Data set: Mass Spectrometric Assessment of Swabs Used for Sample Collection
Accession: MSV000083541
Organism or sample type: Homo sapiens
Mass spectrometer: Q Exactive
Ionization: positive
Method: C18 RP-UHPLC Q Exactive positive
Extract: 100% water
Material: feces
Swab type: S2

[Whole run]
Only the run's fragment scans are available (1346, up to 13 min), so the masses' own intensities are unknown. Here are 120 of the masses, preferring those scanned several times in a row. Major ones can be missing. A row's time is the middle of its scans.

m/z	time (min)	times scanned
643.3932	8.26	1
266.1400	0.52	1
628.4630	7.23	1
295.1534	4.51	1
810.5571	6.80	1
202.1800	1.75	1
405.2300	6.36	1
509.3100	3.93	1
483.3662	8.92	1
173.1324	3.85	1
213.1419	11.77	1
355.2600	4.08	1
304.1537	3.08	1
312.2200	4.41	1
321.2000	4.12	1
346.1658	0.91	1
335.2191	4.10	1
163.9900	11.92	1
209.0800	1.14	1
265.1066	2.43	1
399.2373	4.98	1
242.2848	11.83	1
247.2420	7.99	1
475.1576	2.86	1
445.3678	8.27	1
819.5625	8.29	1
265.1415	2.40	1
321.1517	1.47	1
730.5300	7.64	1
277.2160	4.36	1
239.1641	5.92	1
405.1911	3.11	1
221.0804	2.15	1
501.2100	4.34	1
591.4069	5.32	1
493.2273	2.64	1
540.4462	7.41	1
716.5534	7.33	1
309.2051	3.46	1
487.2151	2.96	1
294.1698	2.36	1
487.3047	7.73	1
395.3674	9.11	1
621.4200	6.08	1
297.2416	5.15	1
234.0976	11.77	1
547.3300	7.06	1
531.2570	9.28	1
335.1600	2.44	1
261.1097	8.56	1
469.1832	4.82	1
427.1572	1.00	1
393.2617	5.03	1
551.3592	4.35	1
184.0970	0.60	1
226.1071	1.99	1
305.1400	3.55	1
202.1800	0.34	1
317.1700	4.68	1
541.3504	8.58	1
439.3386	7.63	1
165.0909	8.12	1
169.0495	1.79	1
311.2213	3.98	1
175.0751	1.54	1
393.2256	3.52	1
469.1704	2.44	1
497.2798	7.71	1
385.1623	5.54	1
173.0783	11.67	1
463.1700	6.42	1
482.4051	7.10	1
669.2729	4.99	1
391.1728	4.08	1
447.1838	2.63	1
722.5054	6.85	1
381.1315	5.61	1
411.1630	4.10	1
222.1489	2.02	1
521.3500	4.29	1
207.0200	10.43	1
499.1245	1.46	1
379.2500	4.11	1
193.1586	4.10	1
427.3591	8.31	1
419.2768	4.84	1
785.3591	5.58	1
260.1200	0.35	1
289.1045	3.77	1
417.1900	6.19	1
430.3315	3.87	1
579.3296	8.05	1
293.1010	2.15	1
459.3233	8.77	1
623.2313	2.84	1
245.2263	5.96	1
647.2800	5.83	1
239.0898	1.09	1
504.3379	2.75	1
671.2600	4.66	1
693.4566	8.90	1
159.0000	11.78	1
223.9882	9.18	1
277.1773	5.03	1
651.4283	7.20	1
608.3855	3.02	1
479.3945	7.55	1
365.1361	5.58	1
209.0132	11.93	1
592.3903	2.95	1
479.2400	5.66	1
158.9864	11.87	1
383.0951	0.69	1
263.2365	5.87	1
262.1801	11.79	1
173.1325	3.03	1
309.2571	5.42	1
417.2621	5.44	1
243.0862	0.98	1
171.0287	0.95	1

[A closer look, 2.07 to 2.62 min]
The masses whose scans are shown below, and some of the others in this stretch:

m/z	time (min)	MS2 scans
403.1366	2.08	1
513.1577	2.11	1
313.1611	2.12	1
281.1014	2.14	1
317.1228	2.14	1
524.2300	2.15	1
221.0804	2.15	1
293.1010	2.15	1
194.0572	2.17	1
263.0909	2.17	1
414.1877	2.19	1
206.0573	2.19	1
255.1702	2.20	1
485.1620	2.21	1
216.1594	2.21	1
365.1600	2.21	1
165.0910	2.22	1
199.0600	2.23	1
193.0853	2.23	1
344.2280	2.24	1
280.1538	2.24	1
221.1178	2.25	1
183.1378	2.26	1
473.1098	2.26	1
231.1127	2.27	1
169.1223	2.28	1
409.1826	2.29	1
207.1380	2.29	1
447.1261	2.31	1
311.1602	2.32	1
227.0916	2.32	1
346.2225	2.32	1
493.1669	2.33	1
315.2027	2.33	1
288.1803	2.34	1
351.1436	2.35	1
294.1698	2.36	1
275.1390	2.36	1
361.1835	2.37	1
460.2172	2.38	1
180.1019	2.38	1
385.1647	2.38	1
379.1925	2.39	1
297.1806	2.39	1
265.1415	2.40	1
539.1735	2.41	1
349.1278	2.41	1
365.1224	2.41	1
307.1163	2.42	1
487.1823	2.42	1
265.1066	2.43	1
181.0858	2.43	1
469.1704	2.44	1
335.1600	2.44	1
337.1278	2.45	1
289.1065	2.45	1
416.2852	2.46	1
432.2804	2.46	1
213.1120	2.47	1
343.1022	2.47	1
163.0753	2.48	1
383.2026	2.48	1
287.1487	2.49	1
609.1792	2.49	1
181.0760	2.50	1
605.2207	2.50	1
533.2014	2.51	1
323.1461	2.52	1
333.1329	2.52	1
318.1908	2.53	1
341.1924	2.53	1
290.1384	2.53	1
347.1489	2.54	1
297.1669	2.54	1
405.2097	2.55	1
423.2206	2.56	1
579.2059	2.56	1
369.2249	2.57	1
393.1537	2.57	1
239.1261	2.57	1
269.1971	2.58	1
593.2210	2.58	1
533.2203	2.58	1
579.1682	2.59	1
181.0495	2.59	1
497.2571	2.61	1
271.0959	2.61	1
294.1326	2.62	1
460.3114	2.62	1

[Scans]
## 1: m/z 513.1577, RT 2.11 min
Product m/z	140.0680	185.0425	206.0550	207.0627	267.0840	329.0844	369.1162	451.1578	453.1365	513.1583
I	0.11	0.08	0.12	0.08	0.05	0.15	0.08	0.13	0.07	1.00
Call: Peaks explained: 451.1578 C20H28NaO10+, 329.0844 C12H18NaO9+. C21H30NaO13+; most likely C21H30O13 as [M+Na]+. No structure assigned. Likely class: Saccharolipids.
Candidates for C21H30O13 [M+Na]+, with the chance of each:
COc1cc(CO)cc(OC)c1OC1OC(COC(=O)CC(C)(O)CC(=O)O)C(O)C(O)C1O (in silico) 0.15
COc1cc(OC2OC(COC(=O)CC(C)(O)CC(=O)O)C(O)C(O)C2O)cc(OC)c1OC (in silico) 0.06
something else 0.79

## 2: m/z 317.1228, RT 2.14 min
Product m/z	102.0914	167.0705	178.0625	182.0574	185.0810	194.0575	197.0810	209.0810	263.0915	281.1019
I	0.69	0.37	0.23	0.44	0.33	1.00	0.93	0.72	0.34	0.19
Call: C14H21O8+; most likely C14H20O8 as [M+H]+. No structure assigned.

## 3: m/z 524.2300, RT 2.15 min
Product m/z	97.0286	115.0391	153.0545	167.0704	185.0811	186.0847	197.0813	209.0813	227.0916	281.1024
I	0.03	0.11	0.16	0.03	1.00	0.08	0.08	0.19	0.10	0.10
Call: C22H38NO13+; most likely C22H34O13 as [M+NH4]+. No structure assigned.

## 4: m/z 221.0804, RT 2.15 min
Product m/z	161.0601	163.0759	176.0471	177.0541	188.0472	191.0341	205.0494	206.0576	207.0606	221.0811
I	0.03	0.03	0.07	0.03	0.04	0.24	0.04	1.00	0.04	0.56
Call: Composition C12H13O4+; not identified further.

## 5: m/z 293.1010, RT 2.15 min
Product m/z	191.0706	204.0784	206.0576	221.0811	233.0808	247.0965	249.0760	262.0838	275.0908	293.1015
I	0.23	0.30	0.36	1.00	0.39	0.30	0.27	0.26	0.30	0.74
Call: Fragment formulas: 275.0908 C15H15O5+, 249.0760 C13H13O5+, 247.0965 C14H15O4+, 233.0808 C13H13O4+, 221.0811 C12H13O4+, 191.0706 C11H11O3+. C15H17O6+ fits the precursor's mass; [M+H]+ of C15H16O6. Structure not assigned.

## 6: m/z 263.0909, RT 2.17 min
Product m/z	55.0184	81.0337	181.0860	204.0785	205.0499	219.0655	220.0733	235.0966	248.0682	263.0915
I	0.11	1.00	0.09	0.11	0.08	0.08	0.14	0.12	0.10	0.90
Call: Composition C14H15O5+; not identified further.

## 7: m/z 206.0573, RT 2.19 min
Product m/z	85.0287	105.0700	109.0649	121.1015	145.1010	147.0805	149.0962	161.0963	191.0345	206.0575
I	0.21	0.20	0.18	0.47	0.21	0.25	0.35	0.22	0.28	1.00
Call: Fragments with one fitting formula: 109.0649 C7H9O+, 85.0287 C4H5O2+.

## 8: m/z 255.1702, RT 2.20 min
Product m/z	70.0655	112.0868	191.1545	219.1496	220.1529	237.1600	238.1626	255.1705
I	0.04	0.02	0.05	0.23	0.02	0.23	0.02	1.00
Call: C13H23N2O3+; most likely C13H22N2O3 as [M+H]+. No structure assigned.
Candidates for C13H22N2O3 [M+H]+, with the chance of each:
O=C(O)CCCCCCCCC(O)c1cnc[nH]1 (in silico) 0.11
something else 0.89

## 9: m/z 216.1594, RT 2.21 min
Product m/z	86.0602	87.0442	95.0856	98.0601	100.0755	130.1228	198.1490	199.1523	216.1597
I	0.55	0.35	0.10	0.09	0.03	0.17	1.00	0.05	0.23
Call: C11H22NO3+; most likely C11H21NO3 as [M+H]+. No structure assigned. Likely class: Carboxylic acids and derivatives.

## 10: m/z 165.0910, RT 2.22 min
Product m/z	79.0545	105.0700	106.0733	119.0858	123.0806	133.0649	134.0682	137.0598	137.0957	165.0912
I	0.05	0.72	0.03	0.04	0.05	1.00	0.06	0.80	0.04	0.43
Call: [M+H]+, C10H12O2, C(C)=Cc1ccc(O)c(OC)c1, Isoeugenol [level 2]

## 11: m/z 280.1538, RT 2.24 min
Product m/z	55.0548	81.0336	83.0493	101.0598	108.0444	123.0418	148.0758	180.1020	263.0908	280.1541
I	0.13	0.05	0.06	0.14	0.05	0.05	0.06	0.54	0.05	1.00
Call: Fragments: 180.1020 C10H14NO2+, 101.0598 C5H9O2+. Ion formula probably C15H22NO4+.

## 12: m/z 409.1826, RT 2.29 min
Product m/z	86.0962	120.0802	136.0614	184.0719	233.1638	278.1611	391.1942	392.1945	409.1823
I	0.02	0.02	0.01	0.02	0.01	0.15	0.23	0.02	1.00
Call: Fragments with one fitting formula: 120.0802 C8H10N+, 86.0962 C5H12N+.

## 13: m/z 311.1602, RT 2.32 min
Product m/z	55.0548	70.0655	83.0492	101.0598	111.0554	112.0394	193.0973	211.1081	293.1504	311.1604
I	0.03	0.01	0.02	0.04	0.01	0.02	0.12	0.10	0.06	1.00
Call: Ion formula probably C15H23N2O5+.
Candidates for C15H22N2O5 [M+H]+, with the chance of each:
5-[[3-(4-carboxybutoxy)-2-pyridinyl]amino]pentanoic acid, O=C(O)CCCCNc1ncccc1OCCCCC(=O)O 0.31
O=C(O)CCCCN(CCCCC(=O)O)c1ncccc1O (in silico) 0.03
something else 0.66

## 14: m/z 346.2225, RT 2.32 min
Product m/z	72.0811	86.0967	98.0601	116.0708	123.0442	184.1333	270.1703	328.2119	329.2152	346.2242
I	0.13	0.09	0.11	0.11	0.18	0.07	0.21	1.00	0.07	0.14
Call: Formula C17H31NO6 ([M+H]+), rings plus double bonds: 3. No structure assigned.

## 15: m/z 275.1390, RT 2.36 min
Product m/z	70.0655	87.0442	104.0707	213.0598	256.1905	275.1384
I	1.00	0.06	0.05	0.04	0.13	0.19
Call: C15H19N2O3+; most likely C15H18N2O3 as [M+H]+. No structure assigned.
Candidates for C15H18N2O3 [M+H]+, with the chance of each:
O=C(O)C1Cc2ccccc2CN1C(=O)C1CCCN1 0.15
O=C(O)C1CN(C(=O)C2CCCN2)Cc2ccccc21 0.03
something else 0.82

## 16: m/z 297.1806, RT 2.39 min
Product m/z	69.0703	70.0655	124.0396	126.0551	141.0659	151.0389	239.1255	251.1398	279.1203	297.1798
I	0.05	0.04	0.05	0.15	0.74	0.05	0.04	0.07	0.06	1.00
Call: Peaks explained: 251.1398 C13H19N2O3+, 151.0389 C8H7O3+, 141.0659 C6H9N2O2+, 126.0551 C6H8NO2+. C15H25N2O4+; most likely C15H24N2O4 as [M+H]+. No structure assigned.

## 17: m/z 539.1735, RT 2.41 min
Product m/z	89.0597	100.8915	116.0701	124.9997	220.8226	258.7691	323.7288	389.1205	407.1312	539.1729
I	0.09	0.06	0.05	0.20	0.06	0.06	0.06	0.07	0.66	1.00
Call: Mass differences fit C5H8O4 to 407.1312. Fragments with one fitting formula: 116.0701 C5H10NO2+, 89.0597 C4H9O2+.

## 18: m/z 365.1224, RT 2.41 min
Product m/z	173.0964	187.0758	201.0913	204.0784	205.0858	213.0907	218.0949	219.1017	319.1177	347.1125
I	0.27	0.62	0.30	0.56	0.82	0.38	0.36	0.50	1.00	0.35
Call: Reads as calcium adduct ion (CaC12H25N2O8+).

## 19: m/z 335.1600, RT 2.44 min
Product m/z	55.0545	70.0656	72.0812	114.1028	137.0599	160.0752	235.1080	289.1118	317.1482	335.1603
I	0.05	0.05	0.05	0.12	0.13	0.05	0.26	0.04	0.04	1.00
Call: Ion formula probably C17H23N2O5+.

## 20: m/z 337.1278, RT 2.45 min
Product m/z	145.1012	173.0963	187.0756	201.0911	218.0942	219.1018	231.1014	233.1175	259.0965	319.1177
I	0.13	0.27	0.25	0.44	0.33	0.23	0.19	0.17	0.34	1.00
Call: Mass differences fit H2O to 319.1177. Ion formula probably C17H21O7+. The call may need more than this one scan.

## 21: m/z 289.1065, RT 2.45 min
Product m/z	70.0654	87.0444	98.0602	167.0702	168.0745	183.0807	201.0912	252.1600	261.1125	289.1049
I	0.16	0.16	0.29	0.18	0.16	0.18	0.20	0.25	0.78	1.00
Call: Mass differences fit CO to 261.1125. Fragments with one fitting formula: 98.0602 C5H8NO+, 87.0444 C4H7O2+, 70.0654 C4H8N+. Possible markers: 70.0654 (proline immonium).

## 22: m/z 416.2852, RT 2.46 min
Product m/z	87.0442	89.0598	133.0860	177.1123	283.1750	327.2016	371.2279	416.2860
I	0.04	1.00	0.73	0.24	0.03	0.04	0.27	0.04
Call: Mass differences fit C2H7N to 371.2279. C18H42NO9+; most likely C18H38O9 as [M+NH4]+. No structure assigned.
Candidates for C18H38O9 [M+NH4]+, with the chance of each:
3,6,9,12,15,18,21,24-octaoxahexacosan-1-ol, CCOCCOCCOCCOCCOCCOCCOCCOCCO 0.41
something else 0.59

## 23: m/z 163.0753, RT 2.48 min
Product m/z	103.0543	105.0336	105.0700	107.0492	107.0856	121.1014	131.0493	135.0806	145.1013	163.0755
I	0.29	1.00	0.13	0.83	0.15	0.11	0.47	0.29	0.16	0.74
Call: Fragments: 131.0493 C9H7O+, 107.0492 C7H7O+, 105.0336 C7H5O+. Composition C10H11O2+; not identified further. Possibly formed in the source.

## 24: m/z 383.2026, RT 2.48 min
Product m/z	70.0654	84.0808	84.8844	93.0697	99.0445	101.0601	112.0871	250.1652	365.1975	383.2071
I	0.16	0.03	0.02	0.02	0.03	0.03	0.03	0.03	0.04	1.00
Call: Fragments with one fitting formula: 112.0871 C5H10N3+, 101.0601 C5H9O2+, 99.0445 C5H7O2+, 84.0808 C5H10N+, 70.0654 C4H8N+. Possible markers: 84.0808 (lysine or pipecolate immonium), 70.0654 (proline immonium).

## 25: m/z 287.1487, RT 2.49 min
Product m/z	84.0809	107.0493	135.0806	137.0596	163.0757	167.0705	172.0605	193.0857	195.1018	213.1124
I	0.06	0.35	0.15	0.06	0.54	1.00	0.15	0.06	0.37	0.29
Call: Fragments: 195.1018 C11H15O3+, 167.0705 C9H11O3+, 107.0493 C7H7O+. Tentatively COc1cc(CCCO)cc(OC)c1OC(CO)CO (C14H22O6, [M+H]+). Likely class: Benzene and substituted derivatives.
Candidates for C14H22O6 [M+H]+, with the chance of each:
COc1cc(CCCO)cc(OC)c1OC(CO)CO 0.66
something else 0.34

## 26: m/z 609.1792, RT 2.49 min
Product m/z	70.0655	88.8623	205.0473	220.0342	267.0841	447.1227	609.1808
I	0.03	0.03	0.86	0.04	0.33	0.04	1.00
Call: Ion formula probably C26H34NaO15+.
Candidates for C26H34O15 [M+Na]+, with the chance of each:
COc1cc(C(=O)OCC2OC(OC(CO)C(O)c3cc(OC)c(O)c(OC)c3)C(O)C(O)C2O)cc(OC)c1O 0.13
something else 0.87

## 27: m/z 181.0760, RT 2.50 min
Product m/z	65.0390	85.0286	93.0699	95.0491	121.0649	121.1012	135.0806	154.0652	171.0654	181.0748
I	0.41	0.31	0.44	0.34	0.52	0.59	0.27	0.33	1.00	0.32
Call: Mass differences fit HCN to 154.0652. Fragments with one fitting formula: 121.1012 C9H13+, 93.0699 C7H9+.

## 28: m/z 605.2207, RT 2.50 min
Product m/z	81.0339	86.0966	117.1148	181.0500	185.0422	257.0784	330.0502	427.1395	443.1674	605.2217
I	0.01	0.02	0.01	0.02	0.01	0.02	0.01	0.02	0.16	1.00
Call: Mass differences fit C6H10O5 to 443.1674. Fragments with one fitting formula: 86.0966 C5H12N+, 81.0339 C5H5O+.

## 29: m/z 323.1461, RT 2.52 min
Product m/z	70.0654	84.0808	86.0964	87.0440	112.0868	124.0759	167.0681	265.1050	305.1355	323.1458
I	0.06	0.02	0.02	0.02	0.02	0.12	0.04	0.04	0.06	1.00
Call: Mass differences fit H2O to 305.1355. Formula candidates: C13H19N6O4+, score 0.84. If right, neutral C13H18N6O4, [M+H]+. If C13H19N6O4+: assigned ions: 305.1355 C13H17N6O3+, 124.0759 C7H10NO+, 70.0654 C4H8N+.

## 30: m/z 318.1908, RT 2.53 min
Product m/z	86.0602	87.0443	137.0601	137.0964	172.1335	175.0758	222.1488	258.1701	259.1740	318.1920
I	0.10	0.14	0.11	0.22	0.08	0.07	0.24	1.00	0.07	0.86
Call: Mass differences fit C2H4O2 to 258.1701. Ion formula probably C15H28NO6+. This scan alone may not settle the call.

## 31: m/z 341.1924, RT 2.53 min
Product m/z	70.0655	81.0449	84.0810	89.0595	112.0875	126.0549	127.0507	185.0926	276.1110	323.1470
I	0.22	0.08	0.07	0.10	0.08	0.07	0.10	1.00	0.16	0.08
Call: Formula candidates: C14H25N6O4+, score 0.56; C13H29N2O8+, score 0.10. If right, neutral C14H24N6O4, [M+H]+. If C14H25N6O4+: peaks explained: 185.0926 C8H13N2O3+, 70.0655 C4H8N+.

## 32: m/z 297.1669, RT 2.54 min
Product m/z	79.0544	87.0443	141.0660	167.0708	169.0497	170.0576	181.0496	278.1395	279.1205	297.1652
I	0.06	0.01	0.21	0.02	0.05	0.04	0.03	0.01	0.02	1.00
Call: Fragments with one fitting formula: 87.0443 C4H7O2+, 79.0544 C6H7+. Formula candidates: C11H25N2O7+, score 0.38.

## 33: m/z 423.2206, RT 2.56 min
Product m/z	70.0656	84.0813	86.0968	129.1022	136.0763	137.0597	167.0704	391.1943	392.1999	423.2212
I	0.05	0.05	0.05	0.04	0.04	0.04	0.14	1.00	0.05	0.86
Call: Mass differences fit CH4O to 391.1943. Fragments with one fitting formula: 84.0813 C5H10N+, 70.0656 C4H8N+.

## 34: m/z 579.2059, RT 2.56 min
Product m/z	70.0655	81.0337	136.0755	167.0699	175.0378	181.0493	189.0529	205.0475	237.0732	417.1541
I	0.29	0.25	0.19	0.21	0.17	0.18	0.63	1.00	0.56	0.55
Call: Mass differences fit C6H10O5 to 417.1541. Fragments with one fitting formula: 81.0337 C5H5O+, 70.0655 C4H8N+. Possible markers: 70.0655 (proline immonium).

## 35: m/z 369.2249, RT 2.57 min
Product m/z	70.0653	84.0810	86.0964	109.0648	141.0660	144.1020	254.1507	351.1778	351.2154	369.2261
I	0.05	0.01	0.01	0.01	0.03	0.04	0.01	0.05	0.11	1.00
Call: Mass differences fit H2O to 351.2154. Fragments with one fitting formula: 144.1020 C7H14NO2+, 141.0660 C6H9N2O2+, 86.0964 C5H12N+, 84.0810 C5H10N+, 70.0653 C4H8N+. Possible markers: 70.0653 (proline immonium).

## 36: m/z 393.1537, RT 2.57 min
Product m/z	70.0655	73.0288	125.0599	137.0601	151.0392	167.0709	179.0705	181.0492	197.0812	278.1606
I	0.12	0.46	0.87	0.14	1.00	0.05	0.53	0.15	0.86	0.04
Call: Possibly a dimer of the ion at 197.0812. Fragments with one fitting formula: 125.0599 C7H9O2+, 73.0288 C3H5O2+, 70.0655 C4H8N+. Formula candidates: C14H26N4O7P+, score 0.12.

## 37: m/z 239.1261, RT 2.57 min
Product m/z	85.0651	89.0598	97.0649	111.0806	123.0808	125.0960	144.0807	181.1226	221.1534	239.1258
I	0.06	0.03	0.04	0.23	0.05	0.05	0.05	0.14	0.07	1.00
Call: Ion formula probably C11H20NaO4+. The call may need more than this one scan.

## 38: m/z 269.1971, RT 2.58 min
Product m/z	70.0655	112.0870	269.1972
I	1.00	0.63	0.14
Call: Ion formula probably C13H25N4O2+.

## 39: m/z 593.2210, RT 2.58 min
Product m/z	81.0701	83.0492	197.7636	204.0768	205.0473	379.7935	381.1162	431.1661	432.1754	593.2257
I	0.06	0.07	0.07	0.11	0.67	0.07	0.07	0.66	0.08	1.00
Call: Fragments with one fitting formula: 83.0492 C5H7O+, 81.0701 C6H9+.

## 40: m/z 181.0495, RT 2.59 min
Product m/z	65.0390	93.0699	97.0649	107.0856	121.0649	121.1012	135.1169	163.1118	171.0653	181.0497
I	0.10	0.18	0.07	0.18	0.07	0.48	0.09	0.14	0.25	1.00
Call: Composition C9H9O4+; not identified further. Possibly formed in the source.

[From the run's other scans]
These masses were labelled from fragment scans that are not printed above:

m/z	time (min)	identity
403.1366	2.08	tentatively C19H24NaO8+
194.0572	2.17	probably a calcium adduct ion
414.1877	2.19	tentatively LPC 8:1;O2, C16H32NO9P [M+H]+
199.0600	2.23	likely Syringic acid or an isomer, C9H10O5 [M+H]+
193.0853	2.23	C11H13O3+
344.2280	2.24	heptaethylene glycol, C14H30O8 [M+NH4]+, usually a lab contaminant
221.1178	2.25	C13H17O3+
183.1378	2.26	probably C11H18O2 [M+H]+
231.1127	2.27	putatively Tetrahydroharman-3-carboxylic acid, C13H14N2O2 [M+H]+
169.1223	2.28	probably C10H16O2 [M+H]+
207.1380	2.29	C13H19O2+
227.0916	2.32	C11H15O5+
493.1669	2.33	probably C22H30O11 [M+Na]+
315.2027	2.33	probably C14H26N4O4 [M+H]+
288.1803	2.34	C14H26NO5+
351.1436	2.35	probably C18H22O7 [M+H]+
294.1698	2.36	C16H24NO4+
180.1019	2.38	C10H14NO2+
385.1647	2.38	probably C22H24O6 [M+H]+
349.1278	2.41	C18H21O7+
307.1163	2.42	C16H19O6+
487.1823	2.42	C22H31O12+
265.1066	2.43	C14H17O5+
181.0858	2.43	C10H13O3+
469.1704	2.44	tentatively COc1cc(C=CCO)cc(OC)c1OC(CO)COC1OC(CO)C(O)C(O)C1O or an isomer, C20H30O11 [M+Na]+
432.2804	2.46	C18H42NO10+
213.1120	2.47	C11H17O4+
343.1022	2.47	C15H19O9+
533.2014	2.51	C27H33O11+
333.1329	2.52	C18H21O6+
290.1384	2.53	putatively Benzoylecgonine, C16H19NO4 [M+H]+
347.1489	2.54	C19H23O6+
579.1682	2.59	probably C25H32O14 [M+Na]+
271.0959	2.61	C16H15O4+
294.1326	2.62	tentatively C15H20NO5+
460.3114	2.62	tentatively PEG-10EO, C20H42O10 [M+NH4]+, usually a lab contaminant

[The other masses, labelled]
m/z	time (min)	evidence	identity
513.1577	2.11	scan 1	probably C21H30O13 [M+Na]+
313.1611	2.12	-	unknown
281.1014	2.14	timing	probably [M+H-2H2O]+ of the molecule that gives 317.1228 (C14H20O8)
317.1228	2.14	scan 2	probably C14H20O8 [M+H]+
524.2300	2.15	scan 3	probably C22H34O13 [M+NH4]+
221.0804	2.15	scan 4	C12H13O4+
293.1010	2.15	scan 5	probably C15H16O6 [M+H]+
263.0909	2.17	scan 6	C14H15O5+
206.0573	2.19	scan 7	unknown
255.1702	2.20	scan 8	probably C13H22N2O3 [M+H]+
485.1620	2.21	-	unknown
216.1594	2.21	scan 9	probably C11H21NO3 [M+H]+
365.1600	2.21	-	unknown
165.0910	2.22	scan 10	putatively Isoeugenol, C10H12O2 [M+H]+
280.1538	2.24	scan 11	tentatively C15H22NO4+
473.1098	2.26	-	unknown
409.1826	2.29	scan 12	unknown
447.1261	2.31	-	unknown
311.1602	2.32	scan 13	tentatively C15H23N2O5+
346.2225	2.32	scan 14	probably C17H31NO6 [M+H]+
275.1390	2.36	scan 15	probably C15H18N2O3 [M+H]+
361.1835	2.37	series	probably an ethoxylated polymer, one of a series 44.026 Da apart in neutral mass
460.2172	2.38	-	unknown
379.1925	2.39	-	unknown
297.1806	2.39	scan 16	probably C15H24N2O4 [M+H]+
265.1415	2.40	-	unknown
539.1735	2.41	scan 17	unknown
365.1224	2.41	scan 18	probably a calcium adduct ion
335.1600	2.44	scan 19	tentatively C17H23N2O5+
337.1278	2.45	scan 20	tentatively C17H21O7+
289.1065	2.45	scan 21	unknown
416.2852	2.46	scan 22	probably C18H38O9 [M+NH4]+, in a PEG-type series, so probably a contaminant
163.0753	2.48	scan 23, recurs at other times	C10H11O2+ (perhaps background, or a peak's tail)
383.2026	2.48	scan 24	unknown
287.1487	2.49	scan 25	tentatively COc1cc(CCCO)cc(OC)c1OC(CO)CO, C14H22O6 [M+H]+
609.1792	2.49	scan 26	tentatively C26H34NaO15+
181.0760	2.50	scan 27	unknown
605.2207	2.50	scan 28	unknown
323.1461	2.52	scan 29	unknown
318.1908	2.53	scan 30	tentatively C15H28NO6+
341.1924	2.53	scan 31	unknown
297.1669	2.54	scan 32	unknown
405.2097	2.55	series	probably an ethoxylated polymer, one of a series 44.026 Da apart in neutral mass
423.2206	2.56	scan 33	unknown
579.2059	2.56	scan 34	unknown
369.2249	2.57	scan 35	unknown
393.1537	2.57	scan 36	unknown
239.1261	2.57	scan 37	tentatively C11H20NaO4+
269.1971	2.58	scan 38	tentatively C13H25N4O2+
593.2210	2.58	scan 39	unknown
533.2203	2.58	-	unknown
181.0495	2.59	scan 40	probably C9H9O4+
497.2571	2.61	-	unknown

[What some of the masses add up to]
- At 2.14 min, 2 masses probably come from one molecule, C14H20O8: 317.1228 [M+H]+ and 281.1014 [M+H-2H2O]+.